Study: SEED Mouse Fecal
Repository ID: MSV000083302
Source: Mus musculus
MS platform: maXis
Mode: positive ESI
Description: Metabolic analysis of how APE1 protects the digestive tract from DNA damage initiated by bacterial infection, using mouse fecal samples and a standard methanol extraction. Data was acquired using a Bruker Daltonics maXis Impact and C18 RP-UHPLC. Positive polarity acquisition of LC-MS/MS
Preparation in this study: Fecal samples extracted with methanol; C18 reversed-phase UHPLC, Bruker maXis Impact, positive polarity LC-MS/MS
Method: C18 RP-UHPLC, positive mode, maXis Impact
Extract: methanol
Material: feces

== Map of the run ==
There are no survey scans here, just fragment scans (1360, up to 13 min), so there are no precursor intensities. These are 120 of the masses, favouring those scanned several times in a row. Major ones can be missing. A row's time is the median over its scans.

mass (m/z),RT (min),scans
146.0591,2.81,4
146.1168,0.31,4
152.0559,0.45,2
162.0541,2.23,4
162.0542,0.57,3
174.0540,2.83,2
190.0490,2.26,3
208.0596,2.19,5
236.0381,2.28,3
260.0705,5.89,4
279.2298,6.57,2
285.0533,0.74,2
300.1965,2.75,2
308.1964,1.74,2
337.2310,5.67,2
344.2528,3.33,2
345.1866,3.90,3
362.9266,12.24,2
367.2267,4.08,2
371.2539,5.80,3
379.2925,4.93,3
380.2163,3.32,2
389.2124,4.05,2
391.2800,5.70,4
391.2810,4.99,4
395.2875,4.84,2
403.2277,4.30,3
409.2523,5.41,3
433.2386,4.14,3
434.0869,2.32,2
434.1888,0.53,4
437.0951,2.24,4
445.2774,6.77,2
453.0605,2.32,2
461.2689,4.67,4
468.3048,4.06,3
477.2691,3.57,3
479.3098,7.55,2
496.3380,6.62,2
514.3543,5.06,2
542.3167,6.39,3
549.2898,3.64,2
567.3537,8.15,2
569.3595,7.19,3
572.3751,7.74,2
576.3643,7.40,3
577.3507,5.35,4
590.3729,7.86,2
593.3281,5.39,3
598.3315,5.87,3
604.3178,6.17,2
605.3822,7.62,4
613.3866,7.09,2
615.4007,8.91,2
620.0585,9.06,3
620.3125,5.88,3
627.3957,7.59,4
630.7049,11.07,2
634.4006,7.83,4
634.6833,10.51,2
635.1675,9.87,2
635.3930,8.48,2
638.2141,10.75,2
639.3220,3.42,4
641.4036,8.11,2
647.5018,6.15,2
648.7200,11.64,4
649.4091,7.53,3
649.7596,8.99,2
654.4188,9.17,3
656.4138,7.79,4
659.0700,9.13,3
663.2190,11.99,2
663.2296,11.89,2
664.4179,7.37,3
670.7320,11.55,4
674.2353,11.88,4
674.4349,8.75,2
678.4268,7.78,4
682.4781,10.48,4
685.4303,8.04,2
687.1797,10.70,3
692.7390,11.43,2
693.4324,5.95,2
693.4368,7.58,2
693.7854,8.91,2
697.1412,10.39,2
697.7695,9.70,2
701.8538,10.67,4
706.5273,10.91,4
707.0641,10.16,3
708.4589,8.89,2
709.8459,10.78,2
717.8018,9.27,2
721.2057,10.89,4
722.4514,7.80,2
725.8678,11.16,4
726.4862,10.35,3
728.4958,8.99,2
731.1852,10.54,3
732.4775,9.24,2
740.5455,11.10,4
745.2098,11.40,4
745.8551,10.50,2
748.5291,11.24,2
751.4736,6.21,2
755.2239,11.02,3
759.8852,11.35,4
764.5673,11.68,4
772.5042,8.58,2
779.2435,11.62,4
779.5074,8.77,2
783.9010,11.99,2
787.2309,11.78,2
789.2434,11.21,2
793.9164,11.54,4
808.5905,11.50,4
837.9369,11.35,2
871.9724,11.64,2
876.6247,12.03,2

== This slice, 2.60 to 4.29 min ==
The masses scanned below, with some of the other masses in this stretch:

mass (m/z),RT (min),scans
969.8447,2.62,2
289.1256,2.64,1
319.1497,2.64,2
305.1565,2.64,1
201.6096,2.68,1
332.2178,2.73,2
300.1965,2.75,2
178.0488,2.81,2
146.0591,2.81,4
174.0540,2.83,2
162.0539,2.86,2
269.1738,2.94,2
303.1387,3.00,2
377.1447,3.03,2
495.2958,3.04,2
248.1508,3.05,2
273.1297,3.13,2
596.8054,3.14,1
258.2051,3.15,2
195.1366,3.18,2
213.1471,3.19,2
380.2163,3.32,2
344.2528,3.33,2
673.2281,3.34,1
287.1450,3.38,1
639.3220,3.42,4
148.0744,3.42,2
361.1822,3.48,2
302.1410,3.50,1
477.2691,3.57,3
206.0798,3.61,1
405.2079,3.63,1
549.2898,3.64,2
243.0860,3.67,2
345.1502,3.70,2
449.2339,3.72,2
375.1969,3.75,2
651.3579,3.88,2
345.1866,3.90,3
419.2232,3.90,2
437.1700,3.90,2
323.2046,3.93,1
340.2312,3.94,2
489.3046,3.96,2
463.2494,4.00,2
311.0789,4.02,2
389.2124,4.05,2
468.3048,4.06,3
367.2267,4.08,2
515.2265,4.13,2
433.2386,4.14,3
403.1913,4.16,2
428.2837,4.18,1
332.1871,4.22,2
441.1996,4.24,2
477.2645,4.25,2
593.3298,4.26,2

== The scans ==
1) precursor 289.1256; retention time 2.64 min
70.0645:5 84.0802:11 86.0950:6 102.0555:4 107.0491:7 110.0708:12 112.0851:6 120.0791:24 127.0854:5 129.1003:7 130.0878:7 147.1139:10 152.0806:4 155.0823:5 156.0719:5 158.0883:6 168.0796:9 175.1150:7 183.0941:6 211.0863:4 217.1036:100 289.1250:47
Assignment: Small ions: 86.0950 C5H12N+, 84.0802 C5H10N+, 70.0645 C4H8N+. Formula: undetermined. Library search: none.

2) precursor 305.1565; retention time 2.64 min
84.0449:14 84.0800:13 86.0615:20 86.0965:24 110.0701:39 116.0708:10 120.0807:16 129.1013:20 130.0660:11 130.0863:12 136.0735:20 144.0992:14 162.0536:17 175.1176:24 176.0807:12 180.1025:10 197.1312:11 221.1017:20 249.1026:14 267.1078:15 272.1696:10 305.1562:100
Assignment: Small ions: 130.0863 C6H12NO2+, 120.0807 C8H10N+, 116.0708 C5H10NO2+, 86.0965 C5H12N+, 84.0800 C5H10N+, 84.0449 C4H6NO+. Often a marker: 120.0807 (phenylalanine immonium), 86.0965 (leucine or isoleucine immonium), 84.0800 (lysine or pipecolate immonium); isomers are possible. Formula: undetermined. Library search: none.

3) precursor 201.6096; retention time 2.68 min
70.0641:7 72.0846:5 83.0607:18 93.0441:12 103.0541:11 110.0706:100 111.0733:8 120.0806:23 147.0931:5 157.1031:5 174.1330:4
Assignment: Formula: undetermined. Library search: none.

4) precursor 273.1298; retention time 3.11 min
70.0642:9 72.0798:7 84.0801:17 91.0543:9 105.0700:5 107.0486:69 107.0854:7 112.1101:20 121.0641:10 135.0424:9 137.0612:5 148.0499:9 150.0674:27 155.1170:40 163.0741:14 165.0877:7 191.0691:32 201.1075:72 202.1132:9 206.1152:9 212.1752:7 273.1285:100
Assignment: Small ions: 112.1101 C7H14N+, 107.0854 C8H11+, 105.0700 C8H9+, 91.0543 C7H7+, 84.0801 C5H10N+, 72.0798 C4H10N+, 70.0642 C4H8N+. Often a marker: 84.0801 (lysine or pipecolate immonium); isomers are possible. Formula: undetermined. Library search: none.

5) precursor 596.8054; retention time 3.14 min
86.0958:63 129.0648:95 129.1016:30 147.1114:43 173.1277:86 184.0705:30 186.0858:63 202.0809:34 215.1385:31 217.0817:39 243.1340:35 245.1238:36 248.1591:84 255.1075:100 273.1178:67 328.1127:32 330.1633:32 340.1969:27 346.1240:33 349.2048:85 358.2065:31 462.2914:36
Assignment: Small ions: 86.0958 C5H12N+. Formula: undetermined. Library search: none.

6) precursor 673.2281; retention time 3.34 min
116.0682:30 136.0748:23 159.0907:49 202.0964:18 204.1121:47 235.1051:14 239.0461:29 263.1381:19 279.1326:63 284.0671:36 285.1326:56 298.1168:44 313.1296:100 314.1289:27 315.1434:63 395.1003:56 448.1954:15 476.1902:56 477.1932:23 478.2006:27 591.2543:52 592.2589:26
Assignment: C30H37N6O10S+; most likely C30H36N6O10S as [M+H]+. No structure assigned. (p = 0.91). Likely class: Polypeptides.
Fragment ions: 591.2543 C30H35N6O7+ (H2O3S lost); 263.1381 C14H19N2O3+; 235.1051 C12H15N2O3+; 204.1121 C11H14N3O+; 202.0964 C11H12N3O+; 159.0907 C10H11N2+; 136.0748 C8H10NO+

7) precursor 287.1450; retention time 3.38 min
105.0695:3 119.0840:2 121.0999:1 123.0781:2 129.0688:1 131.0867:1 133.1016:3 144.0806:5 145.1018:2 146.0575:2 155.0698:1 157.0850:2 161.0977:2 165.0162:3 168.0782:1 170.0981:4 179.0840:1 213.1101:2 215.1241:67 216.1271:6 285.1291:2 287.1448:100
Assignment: C12H24NaO6+; most likely C12H24O6 as [M+Na]+. No structure assigned. (p = 0.91). Likely class: Carboxylic acids and derivatives.
Structure candidates for C12H24O6 [M+Na]+, most likely first: 3-[2-[2-(2-propoxyethoxy)ethoxy]ethoxy]propanoic acid, CCCOCCOCCOCCOCCC(=O)O, p=0.18; CC(O)COC(C)COC(C)COC(C)C(=O)O (in silico), p=0.03; something else, p=0.79
Fragment ions: 287.1448 C12H24NaO6+ precursor; 215.1241 C9H20NaO4+ (C3H4O2 lost); 105.0695 C8H9+

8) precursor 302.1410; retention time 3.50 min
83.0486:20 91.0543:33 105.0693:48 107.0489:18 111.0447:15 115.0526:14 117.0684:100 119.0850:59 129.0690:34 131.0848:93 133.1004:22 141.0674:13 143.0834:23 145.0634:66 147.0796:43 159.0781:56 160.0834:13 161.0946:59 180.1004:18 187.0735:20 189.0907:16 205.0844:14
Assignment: Ion formula probably C14H24NO4S+. (p = 0.68).
Fragment ions: 205.0844 C12H13O3+; 189.0907 C12H13O2+; 187.0735 C12H11O2+; 180.1004 C10H14NO2+; 161.0946 C11H13O+; 159.0781 C11H11O+; 147.0796 C10H11O+; 145.0634 C10H9O+; 143.0834 C11H11+; 133.1004 C10H13+; 131.0848 C10H11+; 129.0690 C10H9+; 119.0850 C9H11+; 117.0684 C9H9+; 115.0526 C9H7+; 111.0447 C6H7O2+; 107.0489 C7H7O+; 105.0693 C8H9+; 91.0543 C7H7+; 83.0486 C5H7O+

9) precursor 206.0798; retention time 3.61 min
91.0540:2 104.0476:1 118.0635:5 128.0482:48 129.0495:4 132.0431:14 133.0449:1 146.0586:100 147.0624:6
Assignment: C11H12NO3+; most likely C11H11NO3 as [M+H]+. No structure assigned. (p = 0.75).
Fragment ions: 146.0586 C9H8NO+ (C2H4O2 lost); 132.0431 C8H6NO+ (C3H6O2 lost); 128.0482 C9H6N+ (C2H6O3 lost); 118.0635 C8H8N+ (C3H4O3 lost)

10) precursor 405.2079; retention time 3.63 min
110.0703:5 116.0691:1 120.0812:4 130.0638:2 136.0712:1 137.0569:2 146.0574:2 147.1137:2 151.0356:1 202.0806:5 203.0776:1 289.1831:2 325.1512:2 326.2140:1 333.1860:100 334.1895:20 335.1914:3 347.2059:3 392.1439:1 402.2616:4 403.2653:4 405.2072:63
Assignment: C17H34NaO9+; most likely C17H34O9 as [M+Na]+. No structure assigned. (p = 0.84).
Structure candidates for C17H34O9 [M+Na]+, most likely first: CCOCCOCCOCCOCCOCCOCCOCCC(=O)O, p=0.24; something else, p=0.76

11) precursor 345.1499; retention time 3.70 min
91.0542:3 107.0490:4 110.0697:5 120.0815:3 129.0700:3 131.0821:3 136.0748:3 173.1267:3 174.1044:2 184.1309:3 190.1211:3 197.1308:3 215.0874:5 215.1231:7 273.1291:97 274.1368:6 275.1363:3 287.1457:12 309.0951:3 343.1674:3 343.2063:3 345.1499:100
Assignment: Ion formula probably C14H26NaO8+. This spectrum alone may not be enough to confirm it. (p = 0.67).
Fragment ions: 345.1499 C14H26NaO8+ precursor; 215.1231 C9H20NaO4+; 215.0874 C8H16NaO5+

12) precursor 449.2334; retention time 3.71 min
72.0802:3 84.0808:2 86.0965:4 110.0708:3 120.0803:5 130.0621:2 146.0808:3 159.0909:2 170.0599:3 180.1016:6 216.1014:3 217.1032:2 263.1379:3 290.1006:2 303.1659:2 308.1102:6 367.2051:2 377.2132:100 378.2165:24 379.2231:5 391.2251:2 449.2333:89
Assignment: Ion formula probably C22H33N4O6+. This spectrum alone may not be enough to confirm it. (p = 0.56).
Fragment ions: 449.2333 C22H33N4O6+ precursor; 379.2231 C20H31N2O5+ (C2H2N2O lost); 377.2132 C19H29N4O4+ (C3H4O2 lost); 308.1102 C15H18NO6+; 180.1016 C10H14NO2+; 120.0803 C8H10N+

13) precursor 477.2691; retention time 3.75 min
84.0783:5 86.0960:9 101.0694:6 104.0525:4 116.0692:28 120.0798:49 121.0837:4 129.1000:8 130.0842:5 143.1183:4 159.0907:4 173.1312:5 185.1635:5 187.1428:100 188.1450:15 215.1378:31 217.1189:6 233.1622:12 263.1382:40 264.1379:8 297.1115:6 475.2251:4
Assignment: C24H37N4O6+; most likely C24H36N4O6 as [M+H]+. No structure assigned. (p = 0.93). Likely class: Polypeptides.
Structure candidates for C24H36N4O6 [M+H]+, most likely first: CCC(C)C(NC(=O)C(N)C(C)O)C(=O)NC(Cc1ccccc1)C(=O)N1CCCC1C(=O)O (in silico), p=0.13; CC(C)CC(NC(=O)C(N)C(C)O)C(=O)NC(Cc1ccccc1)C(=O)N1CCCC1C(=O)O (in silico), p=0.08; something else, p=0.79
Fragment ions: 263.1382 C14H19N2O3+; 233.1622 C14H21N2O+; 215.1378 C10H19N2O3+; 187.1428 C9H19N2O2+; 185.1635 C10H21N2O+; 173.1312 C13H17+; 159.0907 C10H11N2+; 143.1183 C7H15N2O+; 129.1000 C6H13N2O+; 120.0798 C8H10N+; 116.0692 C5H10NO2+; 101.0694 C4H9N2O+; 86.0960 C5H12N+

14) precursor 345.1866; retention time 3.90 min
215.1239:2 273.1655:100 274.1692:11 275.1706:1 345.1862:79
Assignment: C15H30NaO7+; most likely C15H30O7 as [M+Na]+. No structure assigned. (p = 0.98).
Structure candidates for C15H30O7 [M+Na]+, most likely first: CC(O)COC(C)COC(C)COC(C)COCCC(=O)O, p=0.22; CC(O)COC(C)COC(C)COC(C)COC(C)C(=O)O (in silico), p=0.12; CCCCOCCOCCOCCOCCOCCC(=O)O, p=0.07; something else, p=0.59

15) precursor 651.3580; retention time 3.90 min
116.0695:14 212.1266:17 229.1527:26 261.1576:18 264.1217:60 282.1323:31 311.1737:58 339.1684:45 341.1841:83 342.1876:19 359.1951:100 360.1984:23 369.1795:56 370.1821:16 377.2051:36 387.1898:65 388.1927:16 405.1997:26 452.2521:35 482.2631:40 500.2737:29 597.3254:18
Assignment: C32H51N4O10+; most likely C32H50N4O10 as [M+H]+. No structure assigned. (p = 0.94). Likely class: Carboxylic acids and derivatives.
Structure candidates for C32H50N4O10 [M+H]+, most likely first: CC(C)CC(NC(=O)C(Cc1ccccc1)NCC(=O)C(O)C(O)C(O)CO)C(=O)NC(CC(C)C)C(=O)N1CCCC1C(=O)O (in silico), p=0.18; something else, p=0.82
Fragment ions: 597.3254 C32H45N4O7+ (3 H2O lost); 500.2737 C27H38N3O6+; 405.1997 C21H29N2O6+; 387.1898 C21H27N2O5+; 377.2051 C20H29N2O5+; 369.1795 C21H25N2O4+; 359.1951 C20H27N2O4+; 341.1841 C20H25N2O3+; 339.1684 C20H23N2O3+; 311.1737 C19H23N2O2+; 282.1323 C14H20NO5+; 264.1217 C14H18NO4+; 261.1576 C15H21N2O2+; 229.1527 C11H21N2O3+; 212.1266 C11H18NO3+; 116.0695 C5H10NO2+

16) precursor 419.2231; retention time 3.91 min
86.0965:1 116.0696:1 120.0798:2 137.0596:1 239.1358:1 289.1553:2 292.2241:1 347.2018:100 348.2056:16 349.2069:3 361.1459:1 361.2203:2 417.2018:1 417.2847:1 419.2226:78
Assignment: C18H36NaO9+; most likely C18H36O9 as [M+Na]+. No structure assigned. (p = 0.90). Likely class: Carboxylic acids and derivatives.
Structure candidates for C18H36O9 [M+Na]+, most likely first: CCCOCCOCCOCCOCCOCCOCCOCCC(=O)O, p=0.06; O=C(O)CCOCCCOCCCOCCCOCCCOCC(O)CO (in silico), p=0.04; CC(C)OCCOCCOCCOCCOCCOCCOCCC(=O)O, p=0.04; COCCOCCOCCOCCOCCCOCCCOCCC(=O)O (in silico), p=0.03; something else, p=0.83

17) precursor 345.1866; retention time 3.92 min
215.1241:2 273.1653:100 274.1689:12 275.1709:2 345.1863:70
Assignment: C15H30NaO7+; most likely C15H30O7 as [M+Na]+. No structure assigned. (p = 0.98).
Structure candidates for C15H30O7 [M+Na]+, most likely first: CC(O)COC(C)COC(C)COC(C)COCCC(=O)O, p=0.22; CC(O)COC(C)COC(C)COC(C)COC(C)C(=O)O (in silico), p=0.12; CCCCOCCOCCOCCOCCOCCC(=O)O, p=0.07; something else, p=0.59
Fragment ions: 345.1863 C15H30NaO7+ precursor; 273.1653 C12H26NaO5+ (C3H4O2 lost)

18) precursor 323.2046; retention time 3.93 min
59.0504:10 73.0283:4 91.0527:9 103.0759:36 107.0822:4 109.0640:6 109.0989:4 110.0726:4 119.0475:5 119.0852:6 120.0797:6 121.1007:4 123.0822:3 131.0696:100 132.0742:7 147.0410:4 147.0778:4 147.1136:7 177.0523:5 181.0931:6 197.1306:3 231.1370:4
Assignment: Appears at about the same time as scan 14, and the two masses fit one molecule, C15H30O7, as [M+Na]+ there and [M+H]+ here. That would make the ion C15H31O7+.
Fragment ions: 131.0696 C6H11O3+; 119.0852 C9H11+; 119.0475 C8H7O+; 109.0640 C7H9O+; 103.0759 C5H11O2+; 91.0527 C7H7+

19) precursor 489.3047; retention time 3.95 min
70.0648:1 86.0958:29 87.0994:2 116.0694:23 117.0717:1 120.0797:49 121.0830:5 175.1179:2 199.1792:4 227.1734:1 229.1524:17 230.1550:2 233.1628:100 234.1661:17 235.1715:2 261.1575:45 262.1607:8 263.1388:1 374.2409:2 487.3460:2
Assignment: The ion is C26H41N4O5+. (p = 1.00). Likely class: Polypeptides.
Fragment ions: 261.1575 C15H21N2O2+; 233.1628 C14H21N2O+; 229.1524 C11H21N2O3+; 120.0797 C8H10N+; 116.0694 C5H10NO2+; 86.0958 C5H12N+

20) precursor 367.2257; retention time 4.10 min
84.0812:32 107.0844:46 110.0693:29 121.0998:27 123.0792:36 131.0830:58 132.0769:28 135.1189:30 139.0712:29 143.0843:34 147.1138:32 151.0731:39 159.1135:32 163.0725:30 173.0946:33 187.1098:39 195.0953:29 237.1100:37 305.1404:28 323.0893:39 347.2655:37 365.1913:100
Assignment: Small ions: 84.0812 C5H10N+. Often a marker: 84.0812 (lysine or pipecolate immonium); isomers are possible. Formula: undetermined. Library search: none.

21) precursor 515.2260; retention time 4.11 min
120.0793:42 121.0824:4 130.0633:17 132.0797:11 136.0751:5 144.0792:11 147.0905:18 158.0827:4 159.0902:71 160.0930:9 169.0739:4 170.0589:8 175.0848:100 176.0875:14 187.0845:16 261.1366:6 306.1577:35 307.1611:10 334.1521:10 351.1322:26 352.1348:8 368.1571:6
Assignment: Likely NC(Cc1ccccc1)C(=O)NC(Cc1c[nH]c2ccccc12)C(=O)NC(Cc1ccc(O)cc1)C(=O)O or a close isomer (C29H30N4O5, [M+H]+). (p = 0.77). Likely class: Polypeptides.
Fragment ions: 368.1571 C20H22N3O4+; 351.1322 C20H19N2O4+; 334.1521 C20H20N3O2+; 306.1577 C19H20N3O+; 261.1366 C18H17N2+; 187.0845 C11H11N2O+; 175.0848 C10H11N2O+; 170.0589 C11H8NO+; 159.0902 C10H11N2+; 147.0905 C9H11N2+; 144.0792 C10H10N+; 136.0751 C8H10NO+; 132.0797 C9H10N+; 130.0633 C9H8N+; 120.0793 C8H10N+

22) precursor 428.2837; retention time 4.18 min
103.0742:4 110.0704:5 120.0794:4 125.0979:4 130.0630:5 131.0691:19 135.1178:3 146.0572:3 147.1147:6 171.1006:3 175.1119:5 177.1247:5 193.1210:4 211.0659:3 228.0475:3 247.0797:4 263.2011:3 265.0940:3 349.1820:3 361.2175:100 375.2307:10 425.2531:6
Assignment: Ion formula probably C19H42NO9+. This ion alone may not settle the call. (p = 0.82).
Fragment ions: 361.2175 C18H33O7+; 177.1247 C12H17O+; 175.1119 C12H15O+; 147.1147 C11H15+; 131.0691 C6H11O3+; 103.0742 C5H11O2+

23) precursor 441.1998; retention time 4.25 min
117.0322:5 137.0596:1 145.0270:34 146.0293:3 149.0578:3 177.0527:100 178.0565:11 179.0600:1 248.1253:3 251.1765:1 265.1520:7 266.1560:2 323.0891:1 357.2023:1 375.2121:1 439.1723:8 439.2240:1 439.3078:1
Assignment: Formula C24H28N2O6, ion [M+H]+. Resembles Diferuloyl putrescine (COc1cc(C=CC(=O)NCCCCNC(=O)C=Cc2ccc(O)c(OC)c2)ccc1O) but not peak for peak; possibly an isomer. (Benzenoids / Phenols).
Fragment ions: 265.1520 C14H21N2O3+; 248.1253 C14H18NO3+; 177.0527 C10H9O3+; 149.0578 C9H9O2+; 145.0270 C9H5O2+; 117.0322 C8H5O+

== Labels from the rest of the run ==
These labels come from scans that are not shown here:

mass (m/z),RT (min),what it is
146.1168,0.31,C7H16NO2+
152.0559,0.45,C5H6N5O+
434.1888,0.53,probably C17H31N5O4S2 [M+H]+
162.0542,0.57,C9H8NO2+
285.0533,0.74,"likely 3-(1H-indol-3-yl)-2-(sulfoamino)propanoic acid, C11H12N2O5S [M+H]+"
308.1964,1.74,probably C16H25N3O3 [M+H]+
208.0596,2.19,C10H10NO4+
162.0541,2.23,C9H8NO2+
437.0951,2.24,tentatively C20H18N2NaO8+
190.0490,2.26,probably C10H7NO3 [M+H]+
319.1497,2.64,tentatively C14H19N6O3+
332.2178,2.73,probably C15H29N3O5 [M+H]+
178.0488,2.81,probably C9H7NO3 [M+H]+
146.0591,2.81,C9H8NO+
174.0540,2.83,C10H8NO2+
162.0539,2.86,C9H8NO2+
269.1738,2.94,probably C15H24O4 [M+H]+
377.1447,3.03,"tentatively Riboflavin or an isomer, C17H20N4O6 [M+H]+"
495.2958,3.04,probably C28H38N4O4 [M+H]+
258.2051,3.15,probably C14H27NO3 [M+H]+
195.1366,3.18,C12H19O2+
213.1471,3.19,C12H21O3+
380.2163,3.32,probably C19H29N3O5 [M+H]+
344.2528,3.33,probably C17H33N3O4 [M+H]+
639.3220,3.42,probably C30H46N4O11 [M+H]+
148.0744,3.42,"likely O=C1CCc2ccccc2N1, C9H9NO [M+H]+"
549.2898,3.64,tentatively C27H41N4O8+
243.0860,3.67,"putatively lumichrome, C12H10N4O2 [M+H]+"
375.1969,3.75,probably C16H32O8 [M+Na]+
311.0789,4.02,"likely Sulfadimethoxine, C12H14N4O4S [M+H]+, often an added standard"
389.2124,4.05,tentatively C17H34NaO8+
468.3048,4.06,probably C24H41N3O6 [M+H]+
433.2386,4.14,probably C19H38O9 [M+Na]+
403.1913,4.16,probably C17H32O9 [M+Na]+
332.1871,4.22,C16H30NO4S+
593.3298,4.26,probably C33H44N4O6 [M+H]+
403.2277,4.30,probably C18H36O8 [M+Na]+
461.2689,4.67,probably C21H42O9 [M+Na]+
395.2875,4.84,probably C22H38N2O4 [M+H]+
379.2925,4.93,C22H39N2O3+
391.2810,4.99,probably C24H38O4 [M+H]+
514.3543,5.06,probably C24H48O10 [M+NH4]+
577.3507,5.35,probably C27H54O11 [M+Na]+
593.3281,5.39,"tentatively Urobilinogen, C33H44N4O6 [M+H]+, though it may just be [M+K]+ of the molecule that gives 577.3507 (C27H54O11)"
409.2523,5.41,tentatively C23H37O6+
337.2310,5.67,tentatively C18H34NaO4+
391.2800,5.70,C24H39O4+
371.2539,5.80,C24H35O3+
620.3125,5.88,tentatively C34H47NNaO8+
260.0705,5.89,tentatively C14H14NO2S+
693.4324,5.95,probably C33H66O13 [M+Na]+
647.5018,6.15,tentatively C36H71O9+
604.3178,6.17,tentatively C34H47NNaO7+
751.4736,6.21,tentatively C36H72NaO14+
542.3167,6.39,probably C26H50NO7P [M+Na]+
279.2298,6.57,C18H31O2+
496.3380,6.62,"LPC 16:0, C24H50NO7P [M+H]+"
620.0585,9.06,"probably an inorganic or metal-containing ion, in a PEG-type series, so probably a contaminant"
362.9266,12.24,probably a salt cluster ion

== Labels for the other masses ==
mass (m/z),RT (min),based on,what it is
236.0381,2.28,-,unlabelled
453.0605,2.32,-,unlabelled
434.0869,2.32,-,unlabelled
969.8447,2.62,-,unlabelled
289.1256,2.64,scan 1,unlabelled
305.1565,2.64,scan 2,unlabelled
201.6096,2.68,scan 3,unlabelled
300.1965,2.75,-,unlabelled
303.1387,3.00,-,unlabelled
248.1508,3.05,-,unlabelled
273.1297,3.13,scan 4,unlabelled
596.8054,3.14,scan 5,unlabelled
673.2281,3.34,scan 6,probably C30H36N6O10S [M+H]+
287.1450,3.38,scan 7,probably C12H24O6 [M+Na]+
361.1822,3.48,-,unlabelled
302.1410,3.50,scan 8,tentatively C14H24NO4S+
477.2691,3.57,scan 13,probably C24H36N4O6 [M+H]+
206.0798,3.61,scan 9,probably C11H11NO3 [M+H]+
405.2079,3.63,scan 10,probably C17H34O9 [M+Na]+
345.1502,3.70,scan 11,tentatively C14H26NaO8+
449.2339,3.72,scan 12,tentatively C22H33N4O6+
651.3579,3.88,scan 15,probably C32H50N4O10 [M+H]+
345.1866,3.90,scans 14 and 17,probably C15H30O7 [M+Na]+
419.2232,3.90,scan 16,probably C18H36O9 [M+Na]+
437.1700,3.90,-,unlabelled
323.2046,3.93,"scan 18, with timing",probably [M+H]+ of the molecule that gives 345.1866 (C15H30O7)
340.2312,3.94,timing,probably [M+NH4]+ of the molecule that gives 345.1866 (C15H30O7)
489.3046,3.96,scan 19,C26H41N4O5+
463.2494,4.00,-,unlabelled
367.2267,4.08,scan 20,unlabelled
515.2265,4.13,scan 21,"likely NC(Cc1ccccc1)C(=O)NC(Cc1c[nH]c2ccccc12)C(=O)NC(Cc1ccc(O)cc1)C(=O)O or an isomer, C29H30N4O5 [M+H]+"
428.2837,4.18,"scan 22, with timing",probably [M+NH4]+ of the molecule that gives 433.2386 (C19H38O9)
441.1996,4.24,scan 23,"tentatively Diferuloyl putrescine or an isomer, C24H28N2O6 [M+H]+"
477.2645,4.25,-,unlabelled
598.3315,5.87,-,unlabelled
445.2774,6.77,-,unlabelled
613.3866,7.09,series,"probably an ethoxylated polymer, in a series 44.026 Da apart in neutral mass"
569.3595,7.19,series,"probably an ethoxylated polymer, in a series 44.026 Da apart in neutral mass"
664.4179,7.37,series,"probably an ethoxylated polymer, in a series 44.026 Da apart in neutral mass"
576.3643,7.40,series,"probably an ethoxylated polymer, in a series 44.026 Da apart in neutral mass"
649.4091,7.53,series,"probably an ethoxylated polymer, in a series 44.026 Da apart in neutral mass"
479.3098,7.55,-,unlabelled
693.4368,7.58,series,"probably an ethoxylated polymer, in a series 44.026 Da apart in neutral mass"
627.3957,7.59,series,"probably an ethoxylated polymer, in a series 44.026 Da apart in neutral mass"
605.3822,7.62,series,"probably an ethoxylated polymer, in a series 44.026 Da apart in neutral mass"
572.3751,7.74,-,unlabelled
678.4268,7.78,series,"probably an ethoxylated polymer, in a series 44.026 Da apart in neutral mass"
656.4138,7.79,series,"probably an ethoxylated polymer, in a series 44.026 Da apart in neutral mass"
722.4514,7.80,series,"probably an ethoxylated polymer, in a series 44.026 Da apart in neutral mass"
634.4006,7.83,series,"probably an ethoxylated polymer, in a series 44.026 Da apart in neutral mass"
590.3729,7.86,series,"probably an ethoxylated polymer, in a series 44.026 Da apart in neutral mass"
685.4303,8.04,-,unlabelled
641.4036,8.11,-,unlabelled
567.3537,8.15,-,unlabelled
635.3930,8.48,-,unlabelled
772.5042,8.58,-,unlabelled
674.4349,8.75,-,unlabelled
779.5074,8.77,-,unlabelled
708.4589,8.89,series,"probably an ethoxylated polymer, in a series 44.026 Da apart in neutral mass"
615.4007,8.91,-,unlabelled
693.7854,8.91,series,"probably an ethoxylated polymer, in a series 44.026 Da apart in neutral mass"
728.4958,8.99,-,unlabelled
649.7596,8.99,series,"probably an ethoxylated polymer, in a series 44.026 Da apart in neutral mass"
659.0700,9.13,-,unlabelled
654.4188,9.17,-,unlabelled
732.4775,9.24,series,"probably an ethoxylated polymer, in a series 44.026 Da apart in neutral mass"
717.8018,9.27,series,"probably an ethoxylated polymer, in a series 44.026 Da apart in neutral mass"
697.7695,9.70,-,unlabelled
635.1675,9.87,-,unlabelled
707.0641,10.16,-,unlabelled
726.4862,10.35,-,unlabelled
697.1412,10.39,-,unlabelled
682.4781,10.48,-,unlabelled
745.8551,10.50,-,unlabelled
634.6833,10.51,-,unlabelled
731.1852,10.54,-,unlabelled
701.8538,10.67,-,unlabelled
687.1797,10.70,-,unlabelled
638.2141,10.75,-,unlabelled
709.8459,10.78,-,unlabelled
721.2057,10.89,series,"probably an ethoxylated polymer, in a series 44.026 Da apart in neutral mass"
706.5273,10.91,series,"probably an ethoxylated polymer, in a series 44.026 Da apart in neutral mass"
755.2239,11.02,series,"probably an ethoxylated polymer, in a series 44.026 Da apart in neutral mass"
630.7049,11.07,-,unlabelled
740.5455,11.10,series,"probably an ethoxylated polymer, in a series 44.026 Da apart in neutral mass"
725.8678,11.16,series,"probably an ethoxylated polymer, in a series 44.026 Da apart in neutral mass"
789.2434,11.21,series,"probably an ethoxylated polymer, in a series 44.026 Da apart in neutral mass"
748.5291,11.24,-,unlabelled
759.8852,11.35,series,"probably an ethoxylated polymer, in a series 44.026 Da apart in neutral mass"
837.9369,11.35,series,"probably an ethoxylated polymer, in a series 44.026 Da apart in neutral mass"
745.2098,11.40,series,"probably an ethoxylated polymer, in a series 44.026 Da apart in neutral mass"
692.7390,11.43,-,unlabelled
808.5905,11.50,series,"probably an ethoxylated polymer, in a series 44.026 Da apart in neutral mass"
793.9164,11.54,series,"probably an ethoxylated polymer, in a series 44.026 Da apart in neutral mass"
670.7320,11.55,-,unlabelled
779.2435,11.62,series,"probably an ethoxylated polymer, in a series 44.026 Da apart in neutral mass"
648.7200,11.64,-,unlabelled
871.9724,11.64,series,"probably an ethoxylated polymer, in a series 44.026 Da apart in neutral mass"
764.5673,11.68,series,"probably an ethoxylated polymer, in a series 44.026 Da apart in neutral mass"
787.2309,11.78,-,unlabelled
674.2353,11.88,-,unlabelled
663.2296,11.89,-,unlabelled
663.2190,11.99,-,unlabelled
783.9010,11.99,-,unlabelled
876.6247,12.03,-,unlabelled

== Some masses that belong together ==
- At 3.90 min, 3 masses probably come from one molecule, C15H30O7: 345.1866 [M+Na]+, 323.2046 [M+H]+ and 340.2312 [M+NH4]+.
- At 4.14 min, 2 masses probably come from one molecule, C19H38O9: 433.2386 [M+Na]+ and 428.2837 [M+NH4]+.